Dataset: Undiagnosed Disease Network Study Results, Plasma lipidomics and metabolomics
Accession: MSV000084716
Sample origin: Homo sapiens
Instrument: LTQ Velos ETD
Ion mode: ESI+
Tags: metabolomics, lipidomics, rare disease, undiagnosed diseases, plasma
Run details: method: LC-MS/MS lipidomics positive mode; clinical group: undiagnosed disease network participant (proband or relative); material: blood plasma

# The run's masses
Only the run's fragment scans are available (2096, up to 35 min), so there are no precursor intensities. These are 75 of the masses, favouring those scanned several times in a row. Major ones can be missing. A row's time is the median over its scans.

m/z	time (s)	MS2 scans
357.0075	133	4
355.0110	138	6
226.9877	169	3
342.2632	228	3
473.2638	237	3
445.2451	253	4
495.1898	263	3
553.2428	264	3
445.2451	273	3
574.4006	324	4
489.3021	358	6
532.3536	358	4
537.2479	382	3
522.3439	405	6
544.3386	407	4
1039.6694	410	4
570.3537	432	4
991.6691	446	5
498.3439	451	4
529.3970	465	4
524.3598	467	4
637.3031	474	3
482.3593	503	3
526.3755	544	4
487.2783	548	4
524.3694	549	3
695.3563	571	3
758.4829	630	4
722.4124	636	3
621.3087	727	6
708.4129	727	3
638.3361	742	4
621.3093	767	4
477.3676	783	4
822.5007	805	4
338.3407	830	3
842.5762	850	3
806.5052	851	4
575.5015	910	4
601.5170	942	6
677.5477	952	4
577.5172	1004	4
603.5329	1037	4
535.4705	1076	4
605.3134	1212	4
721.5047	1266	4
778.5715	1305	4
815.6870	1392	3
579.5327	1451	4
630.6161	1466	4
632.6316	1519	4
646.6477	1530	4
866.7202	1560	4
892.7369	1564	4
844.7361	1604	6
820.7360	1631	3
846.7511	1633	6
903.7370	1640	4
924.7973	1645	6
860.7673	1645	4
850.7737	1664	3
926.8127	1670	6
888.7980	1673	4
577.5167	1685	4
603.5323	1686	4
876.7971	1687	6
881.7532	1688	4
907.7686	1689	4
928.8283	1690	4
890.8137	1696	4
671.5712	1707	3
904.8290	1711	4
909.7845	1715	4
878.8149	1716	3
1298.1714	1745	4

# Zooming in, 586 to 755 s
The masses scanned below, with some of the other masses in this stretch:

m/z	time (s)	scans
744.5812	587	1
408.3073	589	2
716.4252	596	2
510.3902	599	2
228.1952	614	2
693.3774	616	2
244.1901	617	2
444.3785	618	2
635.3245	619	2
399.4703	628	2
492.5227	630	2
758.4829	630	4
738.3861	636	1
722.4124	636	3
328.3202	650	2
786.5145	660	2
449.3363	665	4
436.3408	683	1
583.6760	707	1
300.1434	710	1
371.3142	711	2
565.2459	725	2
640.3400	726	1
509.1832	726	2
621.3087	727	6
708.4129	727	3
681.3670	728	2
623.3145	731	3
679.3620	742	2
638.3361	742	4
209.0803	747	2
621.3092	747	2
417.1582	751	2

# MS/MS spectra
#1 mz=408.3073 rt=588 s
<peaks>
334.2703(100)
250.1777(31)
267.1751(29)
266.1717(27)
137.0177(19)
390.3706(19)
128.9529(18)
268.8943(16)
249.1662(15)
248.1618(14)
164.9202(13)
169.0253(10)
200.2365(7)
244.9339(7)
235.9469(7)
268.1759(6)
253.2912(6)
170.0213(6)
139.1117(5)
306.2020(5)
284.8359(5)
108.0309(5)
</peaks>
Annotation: Best ion formula, uncertain: C22H43NNaO4+. Another ion of the same compound would help confirm this. Estimated probability 0.77.
Peak formulas, by exact mass:
334.2703 = C19H37NNaO2+ (C3H6O2 lost)
266.1717 = C13H25NNaO3+
250.1777 = C13H25NNaO2+
248.1618 = C13H23NNaO2+
200.2365 = C13H30N+
139.1117 = C9H15O+

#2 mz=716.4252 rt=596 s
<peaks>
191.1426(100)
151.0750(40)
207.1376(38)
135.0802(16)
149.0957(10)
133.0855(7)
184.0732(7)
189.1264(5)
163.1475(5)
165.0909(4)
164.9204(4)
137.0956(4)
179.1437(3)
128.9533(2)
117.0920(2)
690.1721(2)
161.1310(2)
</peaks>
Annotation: Best ion formula, uncertain: C42H58N3O7+. Estimated probability 0.67.
Peak formulas, by exact mass:
207.1376 = C13H19O2+
191.1426 = C13H19O+
189.1264 = C13H17O+
165.0909 = C10H13O2+
163.1475 = C12H19+
151.0750 = C9H11O2+
149.0957 = C10H13O+
137.0956 = C9H13O+
135.0802 = C9H11O+
Possible structures for C42H57N3O7 [M+H]+ (probability):
Cc1cc(C(C)(C)C)c(O)c(C)c1Cn1c(=O)n(Cc2c(C)cc(C(C)(C)C)c(O)c2C)c(=O)n(Cc2c(C)c(O)c(C(C)(C)C)c(O)c2C)c1=O (in silico), p=0.16
none of these, p=0.84

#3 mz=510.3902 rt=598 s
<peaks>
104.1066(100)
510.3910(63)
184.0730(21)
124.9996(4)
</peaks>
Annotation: Probably LPC O-18:0, C26H56NO6P, as [M+H]+. Estimated probability 0.75.
Peak formulas, by exact mass:
510.3910 = C26H57NO6P+ (precursor)
184.0730 = C5H15NO4P+
124.9996 = C2H6O4P+
104.1066 = C5H14NO+

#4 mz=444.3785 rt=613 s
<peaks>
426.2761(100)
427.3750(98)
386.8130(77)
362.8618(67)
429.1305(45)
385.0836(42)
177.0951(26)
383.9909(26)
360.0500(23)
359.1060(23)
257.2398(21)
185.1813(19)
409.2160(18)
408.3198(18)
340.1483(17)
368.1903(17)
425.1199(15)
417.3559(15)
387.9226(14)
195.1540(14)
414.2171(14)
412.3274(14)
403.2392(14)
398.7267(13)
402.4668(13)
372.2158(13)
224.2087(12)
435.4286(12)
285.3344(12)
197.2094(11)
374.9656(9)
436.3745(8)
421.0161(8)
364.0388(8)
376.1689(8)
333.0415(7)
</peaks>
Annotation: Likely siloxane background ion. This scan alone may not settle the call. Estimated probability 0.93.

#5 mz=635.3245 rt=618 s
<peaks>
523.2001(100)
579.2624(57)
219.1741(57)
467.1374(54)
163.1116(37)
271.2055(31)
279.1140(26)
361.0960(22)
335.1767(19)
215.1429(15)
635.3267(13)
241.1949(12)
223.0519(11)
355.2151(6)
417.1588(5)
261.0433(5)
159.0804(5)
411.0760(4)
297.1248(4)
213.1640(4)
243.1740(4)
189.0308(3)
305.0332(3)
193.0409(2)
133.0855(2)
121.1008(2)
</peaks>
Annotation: Losses from the precursor: C4H8 to 579.2624. Low-mass fragments fit 163.1116 C11H15O+. Candidate ion formulas, none certain: C34H53O7P2+, score 0.20.

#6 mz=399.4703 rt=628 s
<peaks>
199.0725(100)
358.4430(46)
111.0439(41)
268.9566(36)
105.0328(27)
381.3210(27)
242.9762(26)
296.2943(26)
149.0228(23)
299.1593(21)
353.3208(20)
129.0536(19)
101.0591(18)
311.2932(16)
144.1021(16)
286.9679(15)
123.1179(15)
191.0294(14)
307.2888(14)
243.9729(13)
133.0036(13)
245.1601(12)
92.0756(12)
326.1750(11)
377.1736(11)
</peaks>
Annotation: Low-mass fragments fit 144.1021 C7H14NO2+, 111.0439 C6H7O2+, 101.0591 C5H9O2+.

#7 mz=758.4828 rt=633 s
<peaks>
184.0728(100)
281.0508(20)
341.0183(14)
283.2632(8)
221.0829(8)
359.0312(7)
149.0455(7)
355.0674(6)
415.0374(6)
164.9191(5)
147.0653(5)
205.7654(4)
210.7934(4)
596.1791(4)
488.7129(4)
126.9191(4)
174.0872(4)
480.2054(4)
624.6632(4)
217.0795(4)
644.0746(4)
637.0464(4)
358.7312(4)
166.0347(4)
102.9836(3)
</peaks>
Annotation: Low-mass fragments fit 149.0455 C6H5N4O+, 147.0653 C6H11O4+.

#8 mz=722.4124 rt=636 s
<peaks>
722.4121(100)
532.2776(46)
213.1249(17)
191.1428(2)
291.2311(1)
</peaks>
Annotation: [M+Na]+ of C42H57N3O6; best candidate, uncertain: Antioxidant TH-1790, Cc1cc(C(C)(C)C)c(O)c(C)c1Cn1c(=O)n(Cc2c(C)cc(C(C)(C)C)c(O)c2C)c(=O)n(Cc2c(C)cc(C(C)(C)C)c(O)c2C)c1=O. Estimated probability 0.57. Class: Benzene and substituted derivatives.
Peak formulas, by exact mass:
722.4121 = C42H57N3NaO6+ (precursor)
213.1249 = C13H18NaO+
Possible structures for C42H57N3O6 [M+Na]+ (probability):
Antioxidant TH-1790, Cc1cc(C(C)(C)C)c(O)c(C)c1Cn1c(=O)n(Cc2c(C)cc(C(C)(C)C)c(O)c2C)c(=O)n(Cc2c(C)cc(C(C)(C)C)c(O)c2C)c1=O, p=0.57
CCc1cc(Cn2c(=O)n(Cc3cc(CC)c(O)c(C(C)(C)C)c3)c(=O)n(Cc3cc(CC)c(O)c(C(C)(C)C)c3)c2=O)cc(C(C)(C)C)c1O, p=0.04
CC(C)c1cc(Cn2c(=O)n(Cc3cc(C(C)C)c(O)c(C(C)C)c3)c(=O)n(Cc3cc(C(C)C)c(O)c(C(C)C)c3)c2=O)cc(C(C)C)c1O, p=0.04
none of these, p=0.35

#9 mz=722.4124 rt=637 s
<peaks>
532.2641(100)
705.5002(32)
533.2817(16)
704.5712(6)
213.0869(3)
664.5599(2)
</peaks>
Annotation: [M+Na]+ of C42H57N3O6; best candidate, uncertain: Antioxidant TH-1790, Cc1cc(C(C)(C)C)c(O)c(C)c1Cn1c(=O)n(Cc2c(C)cc(C(C)(C)C)c(O)c2C)c(=O)n(Cc2c(C)cc(C(C)(C)C)c(O)c2C)c1=O. Estimated probability 0.53. Class: Benzene and substituted derivatives. This scan alone may not settle the call.
Peak formulas, by exact mass:
532.2641 = C30H39NNaO6+
Possible structures for C42H57N3O6 [M+Na]+ (probability):
Antioxidant TH-1790, Cc1cc(C(C)(C)C)c(O)c(C)c1Cn1c(=O)n(Cc2c(C)cc(C(C)(C)C)c(O)c2C)c(=O)n(Cc2c(C)cc(C(C)(C)C)c(O)c2C)c1=O, p=0.53
CCc1cc(Cn2c(=O)n(Cc3cc(CC)c(O)c(C(C)(C)C)c3)c(=O)n(Cc3cc(CC)c(O)c(C(C)(C)C)c3)c2=O)cc(C(C)(C)C)c1O, p=0.03
CC(C)c1cc(Cn2c(=O)n(Cc3cc(C(C)C)c(O)c(C(C)C)c3)c(=O)n(Cc3cc(C(C)C)c(O)c(C(C)C)c3)c2=O)cc(C(C)C)c1O, p=0.03
none of these, p=0.41

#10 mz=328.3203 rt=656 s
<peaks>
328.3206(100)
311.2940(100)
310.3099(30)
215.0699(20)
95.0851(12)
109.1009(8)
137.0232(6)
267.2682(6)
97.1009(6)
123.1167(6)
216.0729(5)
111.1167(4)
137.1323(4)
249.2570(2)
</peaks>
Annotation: [M+H]+ of C20H41NO2; probably NAE 18:0, CCCCCCCCCCCCCCCCCC(=O)NCCO or a near isomer. Estimated probability 0.70. Class: Organonitrogen compounds.
Peak formulas, by exact mass:
328.3206 = C20H42NO2+ (precursor)
311.2940 = C20H39O2+ (NH3 lost)
310.3099 = C20H40NO+ (H2O lost)
267.2682 = C18H35O+ (C2H7NO lost)
123.1167 = C9H15+
109.1009 = C8H13+
97.1009 = C7H13+
95.0851 = C7H11+

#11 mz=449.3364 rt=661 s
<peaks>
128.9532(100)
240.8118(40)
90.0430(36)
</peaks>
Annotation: Best ion formula, uncertain: C26H45N2O4+. This scan alone may not settle the call.

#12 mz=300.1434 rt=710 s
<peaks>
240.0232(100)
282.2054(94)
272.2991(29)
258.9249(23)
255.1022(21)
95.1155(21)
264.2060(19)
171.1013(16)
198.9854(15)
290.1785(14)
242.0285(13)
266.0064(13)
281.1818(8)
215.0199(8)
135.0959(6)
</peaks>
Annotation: Losses from the precursor: C5H7NO3 to 171.1013. Low-mass fragments fit 171.1013 C9H15O3+.

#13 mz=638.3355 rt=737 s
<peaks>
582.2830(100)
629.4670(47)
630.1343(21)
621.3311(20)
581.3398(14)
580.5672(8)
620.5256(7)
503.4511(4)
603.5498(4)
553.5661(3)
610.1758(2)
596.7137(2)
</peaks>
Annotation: Best ion formula, uncertain: C33H54NO7P2+. Another ion of the same compound would help confirm this.

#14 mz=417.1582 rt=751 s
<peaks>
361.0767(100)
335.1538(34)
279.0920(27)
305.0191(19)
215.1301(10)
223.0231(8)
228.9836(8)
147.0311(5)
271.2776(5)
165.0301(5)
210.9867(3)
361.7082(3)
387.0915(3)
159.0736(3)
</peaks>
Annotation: Best ion formula, uncertain: C19H31O6P2+. This scan alone may not settle the call. Some main peaks are unassigned, so the spectrum may be mixed.

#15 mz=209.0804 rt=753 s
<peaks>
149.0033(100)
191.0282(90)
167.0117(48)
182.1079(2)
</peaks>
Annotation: Best ion formula, uncertain: C11H13O4+. This scan alone may not settle the call. Some main peaks are unassigned, so the spectrum may be mixed.

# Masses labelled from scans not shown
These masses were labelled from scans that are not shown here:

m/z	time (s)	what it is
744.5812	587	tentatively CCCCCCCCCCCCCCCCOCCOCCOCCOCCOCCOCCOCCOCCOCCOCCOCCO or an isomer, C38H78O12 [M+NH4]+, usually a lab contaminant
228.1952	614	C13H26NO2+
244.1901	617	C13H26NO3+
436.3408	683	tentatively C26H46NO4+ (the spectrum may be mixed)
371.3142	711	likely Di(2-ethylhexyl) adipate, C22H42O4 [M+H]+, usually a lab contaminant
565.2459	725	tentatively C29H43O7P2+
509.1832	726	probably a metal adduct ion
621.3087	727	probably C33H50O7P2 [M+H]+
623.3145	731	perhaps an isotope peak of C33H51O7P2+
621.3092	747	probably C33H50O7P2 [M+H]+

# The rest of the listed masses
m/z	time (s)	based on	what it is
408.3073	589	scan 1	tentatively C22H43NNaO4+
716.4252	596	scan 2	tentatively C42H58N3O7+
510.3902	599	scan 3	likely LPC O-18:0, C26H56NO6P [M+H]+
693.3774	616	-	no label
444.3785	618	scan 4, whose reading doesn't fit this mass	no label
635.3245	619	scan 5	no label
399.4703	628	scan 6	no label
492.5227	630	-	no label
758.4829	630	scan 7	no label
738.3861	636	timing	probably [M+K]+ of the molecule that gives 722.4124 (tentatively Antioxidant TH-1790), usually a lab contaminant
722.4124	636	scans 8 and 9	tentatively Antioxidant TH-1790, C42H57N3O6 [M+Na]+, usually a lab contaminant
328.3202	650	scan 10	likely NAE 18:0 or an isomer, C20H41NO2 [M+H]+
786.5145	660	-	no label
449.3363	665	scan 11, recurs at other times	tentatively C26H45N2O4+ (perhaps background, or a peak's tail)
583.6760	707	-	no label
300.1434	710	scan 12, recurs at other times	no label (perhaps background, or a peak's tail)
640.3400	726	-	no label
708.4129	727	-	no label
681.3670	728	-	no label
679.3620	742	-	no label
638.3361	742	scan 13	tentatively C33H54NO7P2+
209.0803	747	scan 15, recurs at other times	tentatively C11H13O4+ (the spectrum may be mixed) (perhaps background, or a peak's tail)
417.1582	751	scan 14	tentatively C19H31O6P2+ (the spectrum may be mixed)

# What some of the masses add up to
- At 636 s, 2 masses probably come from one molecule, tentatively Antioxidant TH-1790 (C42H57N3O6), usually a lab contaminant: 722.4124 [M+Na]+ and 738.3861 [M+K]+.